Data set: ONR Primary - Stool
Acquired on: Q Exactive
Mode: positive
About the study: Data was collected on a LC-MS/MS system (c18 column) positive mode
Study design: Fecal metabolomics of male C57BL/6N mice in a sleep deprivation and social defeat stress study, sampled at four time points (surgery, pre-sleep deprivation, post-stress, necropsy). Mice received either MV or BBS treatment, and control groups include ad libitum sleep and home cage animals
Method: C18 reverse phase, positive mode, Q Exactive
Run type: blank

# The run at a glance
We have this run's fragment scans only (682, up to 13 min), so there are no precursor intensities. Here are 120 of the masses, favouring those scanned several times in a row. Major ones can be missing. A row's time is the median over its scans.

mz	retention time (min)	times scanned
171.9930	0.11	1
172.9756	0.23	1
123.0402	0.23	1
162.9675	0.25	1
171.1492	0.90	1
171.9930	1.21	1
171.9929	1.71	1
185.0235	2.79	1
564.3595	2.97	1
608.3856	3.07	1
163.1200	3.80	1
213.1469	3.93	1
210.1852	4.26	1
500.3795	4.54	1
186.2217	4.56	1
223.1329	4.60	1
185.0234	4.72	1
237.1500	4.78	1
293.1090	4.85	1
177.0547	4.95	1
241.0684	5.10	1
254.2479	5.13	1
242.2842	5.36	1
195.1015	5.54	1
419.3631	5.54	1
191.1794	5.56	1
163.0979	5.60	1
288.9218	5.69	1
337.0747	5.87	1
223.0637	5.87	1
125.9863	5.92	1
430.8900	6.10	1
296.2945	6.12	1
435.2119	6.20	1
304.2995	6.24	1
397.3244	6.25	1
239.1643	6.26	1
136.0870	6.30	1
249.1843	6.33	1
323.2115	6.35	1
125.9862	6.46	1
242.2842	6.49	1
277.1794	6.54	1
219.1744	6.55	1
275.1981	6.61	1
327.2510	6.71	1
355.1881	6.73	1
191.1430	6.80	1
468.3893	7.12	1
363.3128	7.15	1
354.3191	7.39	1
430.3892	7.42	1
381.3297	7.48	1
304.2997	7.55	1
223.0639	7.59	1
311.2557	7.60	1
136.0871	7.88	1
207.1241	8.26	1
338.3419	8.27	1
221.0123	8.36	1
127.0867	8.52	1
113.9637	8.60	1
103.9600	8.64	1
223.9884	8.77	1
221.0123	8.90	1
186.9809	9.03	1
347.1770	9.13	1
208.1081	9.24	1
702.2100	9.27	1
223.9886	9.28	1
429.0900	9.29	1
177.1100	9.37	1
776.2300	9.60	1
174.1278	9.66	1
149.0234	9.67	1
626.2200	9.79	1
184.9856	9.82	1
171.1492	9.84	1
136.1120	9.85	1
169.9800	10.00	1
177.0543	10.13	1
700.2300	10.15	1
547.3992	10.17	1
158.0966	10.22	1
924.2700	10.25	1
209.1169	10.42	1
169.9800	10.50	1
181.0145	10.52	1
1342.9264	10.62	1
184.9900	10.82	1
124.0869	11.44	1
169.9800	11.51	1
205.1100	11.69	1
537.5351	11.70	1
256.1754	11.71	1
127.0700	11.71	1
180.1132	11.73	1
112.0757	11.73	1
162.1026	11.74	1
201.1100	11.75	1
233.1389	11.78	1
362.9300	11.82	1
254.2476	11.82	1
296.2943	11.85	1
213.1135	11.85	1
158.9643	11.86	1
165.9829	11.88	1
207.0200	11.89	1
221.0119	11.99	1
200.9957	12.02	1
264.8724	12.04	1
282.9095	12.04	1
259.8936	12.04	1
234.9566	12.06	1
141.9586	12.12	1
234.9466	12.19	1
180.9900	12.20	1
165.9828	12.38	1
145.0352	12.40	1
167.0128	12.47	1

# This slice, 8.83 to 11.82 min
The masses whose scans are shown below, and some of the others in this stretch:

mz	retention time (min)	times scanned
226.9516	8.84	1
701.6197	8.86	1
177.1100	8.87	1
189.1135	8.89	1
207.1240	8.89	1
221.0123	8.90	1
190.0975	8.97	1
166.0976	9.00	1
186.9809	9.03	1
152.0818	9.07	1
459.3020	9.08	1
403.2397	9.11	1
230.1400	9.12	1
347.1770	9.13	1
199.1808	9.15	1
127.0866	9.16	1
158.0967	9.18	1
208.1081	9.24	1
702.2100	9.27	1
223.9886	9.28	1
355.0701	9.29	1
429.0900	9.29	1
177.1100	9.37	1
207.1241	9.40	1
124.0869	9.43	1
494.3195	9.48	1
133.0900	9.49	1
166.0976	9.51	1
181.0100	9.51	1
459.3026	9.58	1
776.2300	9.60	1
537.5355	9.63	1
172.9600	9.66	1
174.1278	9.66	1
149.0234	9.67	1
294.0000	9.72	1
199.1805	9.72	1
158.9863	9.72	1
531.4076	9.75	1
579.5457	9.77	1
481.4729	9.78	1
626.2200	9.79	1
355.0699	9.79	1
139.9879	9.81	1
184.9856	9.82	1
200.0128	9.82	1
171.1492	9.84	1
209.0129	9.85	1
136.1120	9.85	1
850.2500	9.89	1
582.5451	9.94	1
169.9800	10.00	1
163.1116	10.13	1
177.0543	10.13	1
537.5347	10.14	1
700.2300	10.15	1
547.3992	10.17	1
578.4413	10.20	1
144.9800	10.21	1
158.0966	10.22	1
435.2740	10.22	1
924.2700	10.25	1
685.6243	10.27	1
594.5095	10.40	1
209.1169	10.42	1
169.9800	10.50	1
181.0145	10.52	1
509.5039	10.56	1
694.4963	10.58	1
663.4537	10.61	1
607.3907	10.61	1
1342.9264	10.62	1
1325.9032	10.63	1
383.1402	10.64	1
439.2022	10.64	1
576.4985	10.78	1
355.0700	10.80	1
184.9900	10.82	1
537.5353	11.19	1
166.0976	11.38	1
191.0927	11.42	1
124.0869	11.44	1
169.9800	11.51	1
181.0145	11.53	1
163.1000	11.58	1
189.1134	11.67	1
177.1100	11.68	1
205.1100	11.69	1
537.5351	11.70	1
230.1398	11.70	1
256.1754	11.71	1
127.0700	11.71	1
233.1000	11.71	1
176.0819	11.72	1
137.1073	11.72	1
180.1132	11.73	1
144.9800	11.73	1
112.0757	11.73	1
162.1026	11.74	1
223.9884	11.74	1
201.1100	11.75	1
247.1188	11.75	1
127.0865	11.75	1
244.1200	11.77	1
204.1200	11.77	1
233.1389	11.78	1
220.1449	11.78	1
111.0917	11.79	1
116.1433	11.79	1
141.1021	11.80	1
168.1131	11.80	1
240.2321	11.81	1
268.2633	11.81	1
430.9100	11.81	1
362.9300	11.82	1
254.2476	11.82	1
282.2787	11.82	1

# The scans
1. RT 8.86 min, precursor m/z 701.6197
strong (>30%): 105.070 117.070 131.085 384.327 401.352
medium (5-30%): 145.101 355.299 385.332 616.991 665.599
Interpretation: [M+H]+ of C44H80N2O4; a weak lead is CCCCCCC(O)CCCCCCCCCCC(=O)NCc1cccc(CNC(=O)CCCCCCCCCCC(O)CCCCCC)c1 or something close to it. Confidence 0.52.
Assigned peaks:
  105.070 = C8H9+
  117.070 = C9H9+
  131.085 = C10H11+
  145.101 = C11H13+
  355.299 = C25H39O+
  384.327 = C26H42NO+
  401.352 = C26H45N2O+
  665.599 = C44H77N2O2+ loss of 2 H2O

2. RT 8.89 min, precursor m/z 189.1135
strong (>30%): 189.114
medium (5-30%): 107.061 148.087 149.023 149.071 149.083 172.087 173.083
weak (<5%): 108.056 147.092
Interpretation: Composition C10H13N4+; not identified further. Confidence 0.99.
Assigned peaks:
  107.061 = C6H7N2+ loss of C4H6N2
  108.056 = C5H6N3+ loss of C5H7N
  147.092 = C9H11N2+ loss of CH2N2
  148.087 = C8H10N3+ loss of C2H3N
  149.083 = C7H9N4+ loss of C3H4
  172.087 = C10H10N3+ loss of NH3
  173.083 = C9H9N4+ loss of CH4
  189.114 = C10H13N4+ precursor

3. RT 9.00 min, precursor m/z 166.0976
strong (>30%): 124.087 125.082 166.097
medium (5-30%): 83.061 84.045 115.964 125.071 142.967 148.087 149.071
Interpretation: C8H12N3O+; most likely C8H11N3O as [M+H]+. No structure assigned. Confidence 0.96.
Assigned peaks:
  83.061 = C4H7N2+ loss of C4H5NO
  84.045 = C4H6NO+ loss of C4H6N2
  124.087 = C6H10N3+ loss of C2H2O
  125.071 = C6H9N2O+ loss of C2H3N
  148.087 = C8H10N3+ loss of H2O
  149.071 = C8H9N2O+ loss of NH3
  166.097 = C8H12N3O+ precursor

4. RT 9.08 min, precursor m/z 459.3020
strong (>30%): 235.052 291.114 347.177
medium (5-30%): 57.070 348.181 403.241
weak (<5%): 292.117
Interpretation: C28H44O3P+; most likely C28H43O3P as [M+H]+. No structure assigned. Confidence 0.90.
Assigned peaks:
  57.070 = C4H9+
  235.052 = C12H12O3P+
  291.114 = C16H20O3P+
  347.177 = C20H28O3P+
  403.241 = C24H36O3P+ loss of C4H8
Structure candidates for C28H43O3P [M+H]+, most likely first:
  bis(2,4-ditert-butylphenyl) hydrogen phosphite, CC(C)(C)c1ccc(OP(O)Oc2ccc(C(C)(C)C)cc2C(C)(C)C)c(C(C)(C)C)c1, p=49%
  bis(3,5-ditert-butylphenyl) hydrogen phosphite, CC(C)(C)c1cc(OP(O)Oc2cc(C(C)(C)C)cc(C(C)(C)C)c2)cc(C(C)(C)C)c1, p=3%
  bis(3,4-ditert-butylphenyl) hydrogen phosphite, CC(C)(C)c1ccc(OP(O)Oc2ccc(C(C)(C)C)c(C(C)(C)C)c2)cc1C(C)(C)C, p=3%
  not listed, p=45%

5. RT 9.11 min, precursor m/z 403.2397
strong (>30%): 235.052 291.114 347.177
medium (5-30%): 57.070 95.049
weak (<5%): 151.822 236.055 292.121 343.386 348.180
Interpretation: C24H36O3P+; most likely C24H35O3P as [M+H]+. No structure assigned. Confidence 0.97.
Assigned peaks:
  57.070 = C4H9+
  235.052 = C12H12O3P+
  291.114 = C16H20O3P+
  347.177 = C20H28O3P+ loss of C4H8
Structure candidates for C24H35O3P [M+H]+, most likely first:
  CC(C)(C)c1ccc(OP(O)Oc2ccc(C(C)(C)C)cc2C(C)(C)C)cc1, p=12%
  CC(C)(C)c1ccc(OP(O)Oc2ccccc2C(C)(C)C)c(C(C)(C)C)c1, p=9%
  CCCCOP(Oc1ccc(C(C)(C)C)cc1)Oc1ccc(C(C)(C)C)cc1 (in silico), p=4%
  not listed, p=75%

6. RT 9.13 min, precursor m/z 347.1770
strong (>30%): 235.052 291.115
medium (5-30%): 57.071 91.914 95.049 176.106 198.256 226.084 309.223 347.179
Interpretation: C20H28O3P+; most likely C20H27O3P as [M+H]+. No structure assigned. Confidence 0.97.
Assigned peaks:
  57.071 = C4H9+
  235.052 = C12H12O3P+
  291.115 = C16H20O3P+ loss of C4H8
  347.179 = C20H28O3P+ precursor
Structure candidates for C20H27O3P [M+H]+, most likely first:
  CC(C)(C)c1ccc(O[PH](=O)Oc2ccc(C(C)(C)C)cc2)cc1 (in silico), p=11%
  bis(4-butan-2-ylphenyl) hydrogen phosphite, CCC(C)c1ccc(OP(O)Oc2ccc(C(C)CC)cc2)cc1, p=6%
  bis(3-tert-butylphenyl) hydrogen phosphite, CC(C)(C)c1cccc(OP(O)Oc2cccc(C(C)(C)C)c2)c1, p=4%
  CC(C)(C)c1ccccc1O[PH](=O)Oc1ccccc1C(C)(C)C (in silico), p=3%
  (4-tert-butylphenoxy)-(4-tert-butylphenyl)phosphinic acid, CC(C)(C)c1ccc(OP(=O)(O)c2ccc(C(C)(C)C)cc2)cc1, p=3%
  not listed, p=73%

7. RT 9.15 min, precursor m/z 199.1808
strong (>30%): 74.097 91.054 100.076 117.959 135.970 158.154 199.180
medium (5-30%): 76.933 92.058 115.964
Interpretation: Composition C11H23N2O+; not identified further. Confidence 0.96. Likely class: Organic carbonic acids and derivatives.
Assigned peaks:
  74.097 = C4H12N+
  91.054 = C7H7+
  100.076 = C5H10NO+ loss of C6H13N
  158.154 = C9H20NO+ loss of C2H3N
  199.180 = C11H23N2O+ precursor

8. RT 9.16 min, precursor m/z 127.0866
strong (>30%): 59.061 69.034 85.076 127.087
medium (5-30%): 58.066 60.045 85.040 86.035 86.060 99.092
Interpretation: C6H11N2O+; most likely C6H10N2O as [M+H]+. No structure assigned. Confidence 0.91.
Assigned peaks:
  58.066 = C3H8N+ loss of C3H3NO
  59.061 = C2H7N2+ loss of C4H4O
  60.045 = C2H6NO+ loss of C4H5N
  69.034 = C4H5O+ loss of C2H6N2
  85.040 = C3H5N2O+ loss of C3H6
  85.076 = C4H9N2+ loss of C2H2O
  86.060 = C4H8NO+ loss of C2H3N
  99.092 = C5H11N2+ loss of CO
  127.087 = C6H11N2O+ precursor
Structure candidates for C6H10N2O [M+H]+, most likely first:
  2,4-dimethyl-4,5-dihydro-1H-pyrimidin-6-one, CC1=NC(C)CC(=O)N1, p=27%
  2-methyl-1,4,5,6-tetrahydro-1,3-diazepin-7-one, CC1=NCCCC(=O)N1, p=6%
  not listed, p=67%

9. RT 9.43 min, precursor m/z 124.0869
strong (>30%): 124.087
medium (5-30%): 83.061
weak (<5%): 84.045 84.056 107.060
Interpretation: Composition C6H10N3+; not identified further. Confidence 1.00.
Assigned peaks:
  83.061 = C4H7N2+ loss of C2H3N
  84.056 = C3H6N3+ loss of C3H4
  107.060 = C6H7N2+ loss of NH3
  124.087 = C6H10N3+ precursor

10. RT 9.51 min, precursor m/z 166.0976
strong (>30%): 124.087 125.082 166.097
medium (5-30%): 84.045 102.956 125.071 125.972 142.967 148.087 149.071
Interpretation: Composition C8H12N3O+; not identified further. Confidence 1.00.
Assigned peaks:
  84.045 = C4H6NO+ loss of C4H6N2
  124.087 = C6H10N3+ loss of C2H2O
  125.071 = C6H9N2O+ loss of C2H3N
  148.087 = C8H10N3+ loss of H2O
  149.071 = C8H9N2O+ loss of NH3
  166.097 = C8H12N3O+ precursor

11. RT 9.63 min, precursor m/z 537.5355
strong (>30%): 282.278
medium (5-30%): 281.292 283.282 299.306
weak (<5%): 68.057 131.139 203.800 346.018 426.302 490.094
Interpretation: [M+H]+ of C34H68N2O2; a weak lead is N-[2-(hexadecanoylamino)ethyl]hexadecanamide, CCCCCCCCCCCCCCCC(=O)NCCNC(=O)CCCCCCCCCCCCCCC or something close to it. Confidence 0.53. Likely class: Fatty Acyls. This scan alone may not settle the call.
Assigned peaks:
  282.278 = C18H36NO+
  299.306 = C18H39N2O+

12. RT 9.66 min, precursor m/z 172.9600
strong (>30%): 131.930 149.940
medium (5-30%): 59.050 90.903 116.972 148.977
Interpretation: Reads as inorganic or metal-containing ion. Confidence 0.80.

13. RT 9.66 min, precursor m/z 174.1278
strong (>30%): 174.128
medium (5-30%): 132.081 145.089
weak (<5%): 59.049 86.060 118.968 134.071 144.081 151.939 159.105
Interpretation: [M+H]+ of C12H15N; best candidate, uncertain: 2,2,4-Trimethyl-1,2-dihydroquinoline, CC1=CC(C)(C)Nc2ccccc21. Confidence 0.53.
Assigned peaks:
  132.081 = C9H10N+ loss of C3H6
  144.081 = C10H10N+ loss of C2H6
  145.089 = C10H11N+•
  159.105 = C11H13N+•
  174.128 = C12H16N+ precursor
Structure candidates for C12H15N [M+H]+, most likely first:
  2,2,4-Trimethyl-1,2-dihydroquinoline, CC1=CC(C)(C)Nc2ccccc21, p=53%
  not listed, p=47%

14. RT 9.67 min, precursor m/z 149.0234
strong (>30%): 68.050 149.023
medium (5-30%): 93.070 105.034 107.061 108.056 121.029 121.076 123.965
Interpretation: Ion formula probably C8H5O3+.

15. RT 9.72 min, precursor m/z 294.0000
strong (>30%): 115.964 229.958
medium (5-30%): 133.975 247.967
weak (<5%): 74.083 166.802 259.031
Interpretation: Reads as inorganic or metal-containing ion. Confidence 0.80.

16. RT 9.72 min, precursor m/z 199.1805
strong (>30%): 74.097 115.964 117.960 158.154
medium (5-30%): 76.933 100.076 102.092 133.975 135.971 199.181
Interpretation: Ion formula probably C11H23N2O+. Much of the strong signal is not assigned to this ion.

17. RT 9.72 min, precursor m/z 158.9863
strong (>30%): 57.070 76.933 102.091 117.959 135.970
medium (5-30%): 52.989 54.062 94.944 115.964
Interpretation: Reads as inorganic or metal-containing ion. Confidence 0.80.

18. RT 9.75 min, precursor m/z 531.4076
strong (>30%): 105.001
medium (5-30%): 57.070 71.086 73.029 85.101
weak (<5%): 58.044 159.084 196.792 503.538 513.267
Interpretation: Likely CCCCCCCCCCCCOC(=O)CCSCCC(=O)OCCCCCCC(O)CCCCC or a close isomer (C30H58O5S, [M+H]+). Confidence 0.83.
Assigned peaks:
  57.070 = C4H9+
  71.086 = C5H11+
  73.029 = C3H5O2+
  85.101 = C6H13+
  105.001 = C3H5O2S+
  159.084 = C8H15OS+

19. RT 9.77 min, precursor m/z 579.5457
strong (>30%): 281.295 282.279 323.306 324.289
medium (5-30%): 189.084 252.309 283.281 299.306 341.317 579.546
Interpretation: C36H71N2O3+; most likely C36H70N2O3 as [M+H]+. No structure assigned. Confidence 0.96. Likely class: Fatty Acyls.
Assigned peaks:
  281.295 = C18H37N2+
  282.279 = C18H36NO+
  299.306 = C18H39N2O+
  323.306 = C20H39N2O+
  324.289 = C20H38NO2+
  341.317 = C20H41N2O2+
  579.546 = C36H71N2O3+ precursor
Structure candidates for C36H70N2O3 [M+H]+, most likely first:
  CCCCCCCCCCCCCCCC(=O)NCCN(C(C)=O)C(=O)CCCCCCCCCCCCCCC (in silico), p=22%
  not listed, p=78%

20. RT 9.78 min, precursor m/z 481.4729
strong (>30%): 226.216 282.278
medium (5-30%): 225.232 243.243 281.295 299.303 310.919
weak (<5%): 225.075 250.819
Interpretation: C30H61N2O2+; most likely C30H60N2O2 as [M+H]+. No structure assigned. Confidence 0.95.
Assigned peaks:
  225.232 = C14H29N2+
  226.216 = C14H28NO+
  243.243 = C14H31N2O+
  281.295 = C18H37N2+
  282.278 = C18H36NO+
Structure candidates for C30H60N2O2 [M+H]+, most likely first:
  CCCCCCCCCCCCCCCC(=O)NCCNC(=O)CCCCCCCCCCC (in silico), p=18%
  not listed, p=82%

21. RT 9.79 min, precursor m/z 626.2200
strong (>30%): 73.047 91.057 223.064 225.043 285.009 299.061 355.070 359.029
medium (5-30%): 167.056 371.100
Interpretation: Reads as siloxane background ion. Confidence 0.95.

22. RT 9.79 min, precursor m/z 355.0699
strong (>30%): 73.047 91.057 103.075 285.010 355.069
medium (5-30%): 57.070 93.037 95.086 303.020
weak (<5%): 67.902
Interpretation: Reads as siloxane background ion. Confidence 0.95.

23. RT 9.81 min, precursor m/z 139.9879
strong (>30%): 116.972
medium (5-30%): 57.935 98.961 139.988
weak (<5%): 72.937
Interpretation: Reads as inorganic or metal-containing ion. Confidence 0.80.

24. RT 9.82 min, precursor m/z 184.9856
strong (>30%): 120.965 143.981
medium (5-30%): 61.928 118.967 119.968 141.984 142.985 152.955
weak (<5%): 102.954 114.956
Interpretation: Reads as inorganic or metal-containing ion. Confidence 0.80.

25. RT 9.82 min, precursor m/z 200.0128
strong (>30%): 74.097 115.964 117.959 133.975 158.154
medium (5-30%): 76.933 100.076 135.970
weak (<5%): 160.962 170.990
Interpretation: Reads as inorganic or metal-containing ion. Confidence 0.80.

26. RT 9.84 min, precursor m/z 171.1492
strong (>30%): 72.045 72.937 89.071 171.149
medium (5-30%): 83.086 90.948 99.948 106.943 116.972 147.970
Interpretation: [M+H]+ of C9H18N2O; best candidate, uncertain: 3-Cyclohexyl-1,1-dimethylurea, CN(C)C(=O)NC1CCCCC1. Confidence 0.58.
Assigned peaks:
  72.045 = C3H6NO+ loss of C6H13N
  83.086 = C6H11+ loss of C3H8N2O
  89.071 = C3H9N2O+ loss of C6H10
  171.149 = C9H19N2O+ precursor
Structure candidates for C9H18N2O [M+H]+, most likely first:
  3-Cyclohexyl-1,1-dimethylurea, CN(C)C(=O)NC1CCCCC1, p=58%
  not listed, p=42%

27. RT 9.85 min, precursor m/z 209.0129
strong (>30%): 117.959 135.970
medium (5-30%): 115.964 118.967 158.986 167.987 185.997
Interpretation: Reads as inorganic or metal-containing ion. Confidence 0.80.

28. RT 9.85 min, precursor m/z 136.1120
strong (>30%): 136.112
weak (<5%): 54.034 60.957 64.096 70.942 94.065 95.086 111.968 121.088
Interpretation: Composition C9H14N+; not identified further. Confidence 1.00.
Assigned peaks:
  54.034 = C3H4N+ loss of C6H10
  94.065 = C6H8N+ loss of C3H6
  95.086 = C7H11+ loss of C2H3N
  121.088 = C8H11N+•
  136.112 = C9H14N+ precursor

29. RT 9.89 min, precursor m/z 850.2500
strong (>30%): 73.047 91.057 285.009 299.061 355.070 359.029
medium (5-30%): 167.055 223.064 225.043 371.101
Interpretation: Reads as siloxane background ion. Confidence 0.95.

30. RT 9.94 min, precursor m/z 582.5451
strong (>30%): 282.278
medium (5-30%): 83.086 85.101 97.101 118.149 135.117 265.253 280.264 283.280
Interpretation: Composition C36H72NO4+; not identified further. Confidence 1.00.
Assigned peaks:
  83.086 = C6H11+
  85.101 = C6H13+
  97.101 = C7H13+
  135.117 = C10H15+
  265.253 = C18H33O+
  280.264 = C18H34NO+
  282.278 = C18H36NO+

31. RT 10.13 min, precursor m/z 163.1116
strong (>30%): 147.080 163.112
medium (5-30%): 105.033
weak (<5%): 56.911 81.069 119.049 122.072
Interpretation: C11H15O+; most likely C11H14O as [M+H]+. No structure assigned. Confidence 0.86.
Assigned peaks:
  105.033 = C7H5O+ loss of C4H10
  119.049 = C8H7O+ loss of C3H8
  147.080 = C10H11O+ loss of CH4
  163.112 = C11H15O+ precursor
Structure candidates for C11H14O [M+H]+, most likely first:
  4'-Isopropylacetophenone, CC(=O)c1ccc(C(C)C)cc1, p=44%
  1-(4-propylphenyl)ethanone, CCCc1ccc(C(C)=O)cc1, p=13%
  not listed, p=43%

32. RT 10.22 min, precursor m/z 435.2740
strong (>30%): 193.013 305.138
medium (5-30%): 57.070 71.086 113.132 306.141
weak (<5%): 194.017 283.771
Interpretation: C25H39O6+; most likely C25H38O6 as [M+H]+. No structure assigned. Confidence 0.98.
Assigned peaks:
  57.070 = C4H9+
  71.086 = C5H11+
  113.132 = C8H17+
  193.013 = C9H5O5+
  305.138 = C17H21O5+
Structure candidates for C25H38O6 [M+H]+, most likely first:
  2,5-bis(2-ethylhexoxycarbonyl)benzoic acid, CCCCC(CC)COC(=O)c1ccc(C(=O)OCC(CC)CCCC)c(C(=O)O)c1, p=10%
  2,4-Di-(2-ethylhexyl) trimellitate, CCCCC(CC)COC(=O)c1ccc(C(=O)O)c(C(=O)OCC(CC)CCCC)c1, p=6%
  3,4-bis(2-ethylhexoxycarbonyl)benzoic acid, CCCCC(CC)COC(=O)c1ccc(C(=O)O)cc1C(=O)OCC(CC)CCCC, p=6%
  2,5-bis(octoxycarbonyl)benzoic acid, CCCCCCCCOC(=O)c1ccc(C(=O)OCCCCCCCC)c(C(=O)O)c1, p=4%
  not listed, p=74%

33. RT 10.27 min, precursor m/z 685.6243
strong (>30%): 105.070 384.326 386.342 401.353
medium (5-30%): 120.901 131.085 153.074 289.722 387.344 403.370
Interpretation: C44H81N2O3+; most likely C44H80N2O3 as [M+H]+. No structure assigned. Confidence 0.83.
Assigned peaks:
  105.070 = C8H9+
  131.085 = C10H11+
  384.326 = C26H42NO+
  386.342 = C26H44NO+
  401.353 = C26H45N2O+
  403.370 = C26H47N2O+

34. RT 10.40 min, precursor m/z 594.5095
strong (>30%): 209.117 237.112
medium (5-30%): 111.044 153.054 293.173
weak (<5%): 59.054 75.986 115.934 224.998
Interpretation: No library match. Formula candidates: C36H68NO5+, score 0.89. Assuming C36H68NO5+: fragments: 293.173 C17H25O4+, 237.112 C13H17O4+, 209.117 C12H17O3+, 153.054 C8H9O3+, 111.044 C6H7O2+.

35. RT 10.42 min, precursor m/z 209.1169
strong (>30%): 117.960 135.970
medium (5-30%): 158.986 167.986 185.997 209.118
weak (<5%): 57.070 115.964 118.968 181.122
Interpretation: Ion formula probably C12H17O3+. This spectrum alone may not be enough to confirm it. Much of the strong signal is not assigned to this ion.

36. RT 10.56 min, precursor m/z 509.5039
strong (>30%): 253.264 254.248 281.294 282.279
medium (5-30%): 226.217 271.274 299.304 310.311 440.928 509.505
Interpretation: C32H65N2O2+; most likely C32H64N2O2 as [M+H]+. No structure assigned. Confidence 0.93. Likely class: Fatty Acyls.
Assigned peaks:
  226.217 = C14H28NO+
  253.264 = C16H33N2+
  254.248 = C16H32NO+
  271.274 = C16H35N2O+
  281.294 = C18H37N2+
  282.279 = C18H36NO+
  299.304 = C18H39N2O+
  310.311 = C20H40NO+
  509.505 = C32H65N2O2+ precursor
Structure candidates for C32H64N2O2 [M+H]+, most likely first:
  N-[2-(tetradecanoylamino)ethyl]hexadecanamide, CCCCCCCCCCCCCCCC(=O)NCCNC(=O)CCCCCCCCCCCCC, p=50%
  not listed, p=50%

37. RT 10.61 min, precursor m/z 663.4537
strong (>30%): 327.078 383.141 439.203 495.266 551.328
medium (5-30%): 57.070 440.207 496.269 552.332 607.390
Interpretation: Tentative: Tris(2,4-di-tert-butylphenyl)phosphate (C42H63O4P, [M+H]+), CC(C)(C)c1ccc(OP(=O)(Oc2ccc(C(C)(C)C)cc2C(C)(C)C)Oc2ccc(C(C)(C)C)cc2C(C)(C)C)c(C(C)(C)C)c1, or a close isomer.
Assigned peaks:
  327.078 = C18H16O4P+
  383.141 = C22H24O4P+
  439.203 = C26H32O4P+
  495.266 = C30H40O4P+
  551.328 = C34H48O4P+
  607.390 = C38H56O4P+ loss of C4H8

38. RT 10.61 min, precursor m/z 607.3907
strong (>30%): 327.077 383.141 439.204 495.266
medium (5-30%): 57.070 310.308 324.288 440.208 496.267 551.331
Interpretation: C38H56O4P+; most likely C38H55O4P as [M+H]+. No structure assigned. Confidence 0.96.
Assigned peaks:
  57.070 = C4H9+
  327.077 = C18H16O4P+
  383.141 = C22H24O4P+
  439.204 = C26H32O4P+
  495.266 = C30H40O4P+
  551.331 = C34H48O4P+ loss of C4H8
Structure candidates for C38H55O4P [M+H]+, most likely first:
  CC(C)(C)c1ccc(OP(=O)(Oc2ccc(C(C)(C)C)cc2C(C)(C)C)Oc2ccc(C(C)(C)C)cc2C(C)(C)C)cc1 (in silico), p=15%
  (2-tert-butylphenyl) bis(2,4-ditert-butylphenyl) phosphate, CC(C)(C)c1ccc(OP(=O)(Oc2ccccc2C(C)(C)C)Oc2ccc(C(C)(C)C)cc2C(C)(C)C)c(C(C)(C)C)c1, p=14%
  not listed, p=71%

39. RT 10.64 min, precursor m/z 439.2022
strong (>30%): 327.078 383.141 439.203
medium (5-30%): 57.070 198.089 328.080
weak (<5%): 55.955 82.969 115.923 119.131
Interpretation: C26H32O4P+; most likely C26H31O4P as [M+H]+. No structure assigned. Confidence 0.97.
Assigned peaks:
  57.070 = C4H9+
  327.078 = C18H16O4P+
  383.141 = C22H24O4P+ loss of C4H8
  439.203 = C26H32O4P+ precursor
Structure candidates for C26H31O4P [M+H]+, most likely first:
  bis(4-tert-butylphenyl) phenyl phosphate, CC(C)(C)c1ccc(OP(=O)(Oc2ccccc2)Oc2ccc(C(C)(C)C)cc2)cc1, p=16%
  bis(2-tert-butylphenyl) phenyl phosphate, CC(C)(C)c1ccccc1OP(=O)(Oc1ccccc1)Oc1ccccc1C(C)(C)C, p=15%
  (2,4-ditert-butylphenyl) diphenyl phosphate, CC(C)(C)c1ccc(OP(=O)(Oc2ccccc2)Oc2ccccc2)c(C(C)(C)C)c1, p=5%
  bis(3-tert-butylphenyl) phenyl phosphate, CC(C)(C)c1cccc(OP(=O)(Oc2ccccc2)Oc2cccc(C(C)(C)C)c2)c1, p=3%
  not listed, p=61%

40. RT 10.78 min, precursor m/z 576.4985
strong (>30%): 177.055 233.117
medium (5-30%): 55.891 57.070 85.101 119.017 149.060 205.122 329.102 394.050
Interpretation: C36H66NO4+; most likely C36H62O4 as [M+NH4]+. No structure assigned. Confidence 0.93.
Assigned peaks:
  57.070 = C4H9+
  85.101 = C6H13+
  149.060 = C9H9O2+
  177.055 = C10H9O3+
  205.122 = C13H17O2+
  233.117 = C14H17O3+

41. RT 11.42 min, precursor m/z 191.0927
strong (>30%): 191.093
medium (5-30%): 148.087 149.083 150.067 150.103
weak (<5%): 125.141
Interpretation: Composition C9H11N4O+; not identified further. Confidence 0.99.
Assigned peaks:
  148.087 = C8H10N3+ loss of HNCO
  149.083 = C7H9N4+ loss of C2H2O
  150.067 = C7H8N3O+ loss of C2H3N
  191.093 = C9H11N4O+ precursor

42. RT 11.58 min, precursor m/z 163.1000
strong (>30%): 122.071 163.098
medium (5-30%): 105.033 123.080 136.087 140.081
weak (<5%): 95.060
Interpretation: Composition C8H11N4+; not identified further. Confidence 0.92.
Assigned peaks:
  95.060 = C5H7N2+ loss of C3H4N2
  122.071 = C6H8N3+ loss of C2H3N
  123.080 = C6H9N3+•
  136.087 = C7H10N3+ loss of HCN
  163.098 = C8H11N4+ precursor

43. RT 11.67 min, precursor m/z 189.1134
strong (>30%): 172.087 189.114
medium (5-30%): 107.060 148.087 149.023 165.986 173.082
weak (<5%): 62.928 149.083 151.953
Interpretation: Composition C10H13N4+; not identified further. Possibly formed in the source. Confidence 1.00.
Assigned peaks:
  107.060 = C6H7N2+ loss of C4H6N2
  148.087 = C8H10N3+ loss of C2H3N
  149.083 = C7H9N4+ loss of C3H4
  172.087 = C10H10N3+ loss of NH3
  173.082 = C9H9N4+ loss of CH4
  189.114 = C10H13N4+ precursor

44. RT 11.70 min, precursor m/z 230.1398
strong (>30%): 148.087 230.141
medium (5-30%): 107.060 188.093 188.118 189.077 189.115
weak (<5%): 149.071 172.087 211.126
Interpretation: C12H16N5+; most likely C12H15N5 as [M+H]+. No structure assigned. Confidence 0.91.
Assigned peaks:
  107.060 = C6H7N2+
  148.087 = C8H10N3+ loss of C4H6N2
  172.087 = C10H10N3+ loss of C2H6N2
  188.093 = C9H10N5+ loss of C3H6
  188.118 = C11H14N3+ loss of CH2N2
  230.141 = C12H16N5+ precursor
Structure candidates for C12H15N5 [M+H]+, most likely first:
  Cc1cc(Nc2cc(C)nc(C)n2)nc(C)n1, p=32%
  not listed, p=68%

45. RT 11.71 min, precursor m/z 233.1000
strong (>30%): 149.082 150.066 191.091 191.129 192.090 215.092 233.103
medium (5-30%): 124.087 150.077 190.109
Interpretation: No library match. No confident formula.

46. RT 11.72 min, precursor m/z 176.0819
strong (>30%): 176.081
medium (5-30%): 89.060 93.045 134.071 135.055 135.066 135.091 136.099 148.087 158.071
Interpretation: Composition C9H10N3O+; not identified further. Confidence 0.99.
Assigned peaks:
  93.045 = C5H5N2+ loss of C4H5NO
  134.071 = C7H8N3+ loss of C2H2O
  135.055 = C7H7N2O+ loss of C2H3N
  148.087 = C8H10N3+ loss of CO
  158.071 = C9H8N3+ loss of H2O
  176.081 = C9H10N3O+ precursor

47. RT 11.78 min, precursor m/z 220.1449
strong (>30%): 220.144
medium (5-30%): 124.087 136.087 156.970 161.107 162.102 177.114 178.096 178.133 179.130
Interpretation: C12H18N3O+; most likely C12H17N3O as [M+H]+. No structure assigned. Confidence 0.79.
Assigned peaks:
  124.087 = C6H10N3+ loss of C6H8O
  136.087 = C7H10N3+ loss of C5H8O
  161.107 = C10H13N2+ loss of C2H5NO
  162.102 = C9H12N3+ loss of C3H6O
  178.133 = C10H16N3+ loss of C2H2O
  179.130 = C11H17NO+•
  220.144 = C12H18N3O+ precursor

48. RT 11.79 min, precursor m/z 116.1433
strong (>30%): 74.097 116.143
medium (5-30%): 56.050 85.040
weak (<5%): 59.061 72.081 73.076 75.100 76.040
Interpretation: C7H18N+; most likely C7H17N as [M+H]+. No structure assigned. Confidence 0.96.
Assigned peaks:
  72.081 = C4H10N+ loss of C3H8
  74.097 = C4H12N+ loss of C3H6
  116.143 = C7H18N+ precursor
Structure candidates for C7H17N [M+H]+, most likely first:
  N-methyl-N-propan-2-ylpropan-2-amine, CC(C)N(C)C(C)C, p=10%
  not listed, p=90%

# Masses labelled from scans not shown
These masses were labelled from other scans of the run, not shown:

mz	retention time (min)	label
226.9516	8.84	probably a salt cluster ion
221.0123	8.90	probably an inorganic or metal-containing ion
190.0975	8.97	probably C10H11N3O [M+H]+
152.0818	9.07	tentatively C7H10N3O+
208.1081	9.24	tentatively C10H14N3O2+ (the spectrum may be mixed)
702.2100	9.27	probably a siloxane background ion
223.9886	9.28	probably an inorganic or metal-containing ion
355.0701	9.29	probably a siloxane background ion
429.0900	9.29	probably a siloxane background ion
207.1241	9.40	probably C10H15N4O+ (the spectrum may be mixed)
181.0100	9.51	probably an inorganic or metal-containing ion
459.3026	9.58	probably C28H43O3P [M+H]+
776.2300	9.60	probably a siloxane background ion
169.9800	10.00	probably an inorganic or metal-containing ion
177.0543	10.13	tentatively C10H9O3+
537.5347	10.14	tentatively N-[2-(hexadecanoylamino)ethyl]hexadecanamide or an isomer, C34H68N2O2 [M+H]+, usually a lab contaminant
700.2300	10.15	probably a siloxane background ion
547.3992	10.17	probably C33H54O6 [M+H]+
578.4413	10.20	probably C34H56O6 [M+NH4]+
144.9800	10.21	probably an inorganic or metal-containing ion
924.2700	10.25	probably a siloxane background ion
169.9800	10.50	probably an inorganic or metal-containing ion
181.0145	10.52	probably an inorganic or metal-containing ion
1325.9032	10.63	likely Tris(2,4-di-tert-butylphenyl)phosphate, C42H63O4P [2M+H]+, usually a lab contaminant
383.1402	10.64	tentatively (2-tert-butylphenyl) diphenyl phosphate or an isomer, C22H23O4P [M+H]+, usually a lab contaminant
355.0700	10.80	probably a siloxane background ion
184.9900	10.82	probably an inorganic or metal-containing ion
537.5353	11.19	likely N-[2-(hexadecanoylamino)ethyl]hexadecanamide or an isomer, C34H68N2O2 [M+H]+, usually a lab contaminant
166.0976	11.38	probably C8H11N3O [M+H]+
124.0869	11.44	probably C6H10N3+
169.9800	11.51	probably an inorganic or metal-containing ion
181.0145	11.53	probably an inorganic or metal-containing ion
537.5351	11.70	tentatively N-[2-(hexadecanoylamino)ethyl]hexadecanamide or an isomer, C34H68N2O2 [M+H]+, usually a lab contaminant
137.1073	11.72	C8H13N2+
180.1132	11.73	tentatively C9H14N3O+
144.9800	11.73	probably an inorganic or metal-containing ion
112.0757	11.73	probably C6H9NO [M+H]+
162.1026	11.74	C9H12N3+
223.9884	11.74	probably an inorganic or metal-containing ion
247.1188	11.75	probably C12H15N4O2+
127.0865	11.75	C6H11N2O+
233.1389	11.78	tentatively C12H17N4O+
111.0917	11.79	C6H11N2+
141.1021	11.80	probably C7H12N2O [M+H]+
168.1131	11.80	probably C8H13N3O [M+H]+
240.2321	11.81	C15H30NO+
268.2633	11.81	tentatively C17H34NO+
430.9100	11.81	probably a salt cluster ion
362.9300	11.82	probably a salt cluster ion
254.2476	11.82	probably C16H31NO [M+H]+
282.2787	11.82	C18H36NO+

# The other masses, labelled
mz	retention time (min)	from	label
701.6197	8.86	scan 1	tentatively CCCCCCC(O)CCCCCCCCCCC(=O)NCc1cccc(CNC(=O)CCCCCCCCCCC(O)CCCCCC)c1 or an isomer, C44H80N2O4 [M+H]+, usually a lab contaminant
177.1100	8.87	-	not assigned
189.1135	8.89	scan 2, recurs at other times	C10H13N4+ (perhaps background, or a peak's tail)
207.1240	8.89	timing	probably [M+NH4]+ of the molecule that gives 190.0975 (C10H11N3O)
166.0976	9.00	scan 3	probably C8H11N3O [M+H]+
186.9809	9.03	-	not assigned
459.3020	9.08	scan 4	probably C28H43O3P [M+H]+
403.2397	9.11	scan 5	probably C24H35O3P [M+H]+
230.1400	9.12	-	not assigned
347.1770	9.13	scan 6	probably C20H27O3P [M+H]+
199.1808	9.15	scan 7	C11H23N2O+
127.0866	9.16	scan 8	probably C6H10N2O [M+H]+
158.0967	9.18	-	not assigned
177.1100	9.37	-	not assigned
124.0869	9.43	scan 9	C6H10N3+
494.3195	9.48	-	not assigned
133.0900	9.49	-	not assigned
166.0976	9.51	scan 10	C8H12N3O+
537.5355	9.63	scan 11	tentatively N-[2-(hexadecanoylamino)ethyl]hexadecanamide or an isomer, C34H68N2O2 [M+H]+, usually a lab contaminant
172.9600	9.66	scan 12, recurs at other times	probably an inorganic or metal-containing ion (perhaps background, or a peak's tail)
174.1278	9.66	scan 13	tentatively 2,2,4-Trimethyl-1,2-dihydroquinoline, C12H15N [M+H]+, usually a lab contaminant
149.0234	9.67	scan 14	tentatively C8H5O3+
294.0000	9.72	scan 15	probably an inorganic or metal-containing ion
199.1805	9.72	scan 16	tentatively C11H23N2O+ (the spectrum may be mixed)
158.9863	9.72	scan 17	probably an inorganic or metal-containing ion
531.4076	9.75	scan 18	likely CCCCCCCCCCCCOC(=O)CCSCCC(=O)OCCCCCCC(O)CCCCC or an isomer, C30H58O5S [M+H]+, usually a lab contaminant
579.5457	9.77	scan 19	probably C36H70N2O3 [M+H]+
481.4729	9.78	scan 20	probably C30H60N2O2 [M+H]+
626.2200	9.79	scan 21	probably a siloxane background ion
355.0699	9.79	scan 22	probably a siloxane background ion
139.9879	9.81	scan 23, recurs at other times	probably an inorganic or metal-containing ion (perhaps background, or a peak's tail)
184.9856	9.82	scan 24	probably an inorganic or metal-containing ion
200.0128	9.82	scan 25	probably an inorganic or metal-containing ion
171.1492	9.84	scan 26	tentatively 3-Cyclohexyl-1,1-dimethylurea, C9H18N2O [M+H]+
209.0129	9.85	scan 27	probably an inorganic or metal-containing ion
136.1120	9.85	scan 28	C9H14N+
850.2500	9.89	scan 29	probably a siloxane background ion
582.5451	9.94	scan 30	C36H72NO4+
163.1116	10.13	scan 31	probably C11H14O [M+H]+
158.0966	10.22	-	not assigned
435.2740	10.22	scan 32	probably C25H38O6 [M+H]+
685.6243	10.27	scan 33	probably C44H80N2O3 [M+H]+
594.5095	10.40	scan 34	not assigned
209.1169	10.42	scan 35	tentatively C12H17O3+ (the spectrum may be mixed)
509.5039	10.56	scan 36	probably C32H64N2O2 [M+H]+
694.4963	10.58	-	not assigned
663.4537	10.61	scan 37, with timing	probably [M+H]+ of the molecule that gives 1325.9032 (likely Tris(2,4-di-tert-butylphenyl)phosphate), usually a lab contaminant
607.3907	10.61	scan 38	probably C38H55O4P [M+H]+
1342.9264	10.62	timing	probably [2M+NH4]+ of the molecule that gives 1325.9032 (likely Tris(2,4-di-tert-butylphenyl)phosphate), usually a lab contaminant
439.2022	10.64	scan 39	probably C26H31O4P [M+H]+
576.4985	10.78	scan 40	probably C36H62O4 [M+NH4]+
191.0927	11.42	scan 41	C9H11N4O+
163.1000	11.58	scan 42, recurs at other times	C8H11N4+ (perhaps background, or a peak's tail)
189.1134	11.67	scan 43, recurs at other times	C10H13N4+ (perhaps background, or a peak's tail)
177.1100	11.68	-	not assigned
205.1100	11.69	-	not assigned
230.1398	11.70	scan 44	probably C12H15N5 [M+H]+
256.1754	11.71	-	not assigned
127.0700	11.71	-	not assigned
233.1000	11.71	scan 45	not assigned
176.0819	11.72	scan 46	C9H10N3O+
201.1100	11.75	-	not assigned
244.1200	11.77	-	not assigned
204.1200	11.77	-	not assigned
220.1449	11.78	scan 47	probably C12H17N3O [M+H]+
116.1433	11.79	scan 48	probably C7H17N [M+H]+

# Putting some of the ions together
- At 8.97 min, 2 masses probably come from one molecule, C10H11N3O: 190.0975 [M+H]+ and 207.1240 [M+NH4]+.
- At 10.63 min, 3 masses probably come from one molecule, likely Tris(2,4-di-tert-butylphenyl)phosphate (C42H63O4P), usually a lab contaminant: 1325.9032 [2M+H]+, 663.4537 [M+H]+ and 1342.9264 [2M+NH4]+.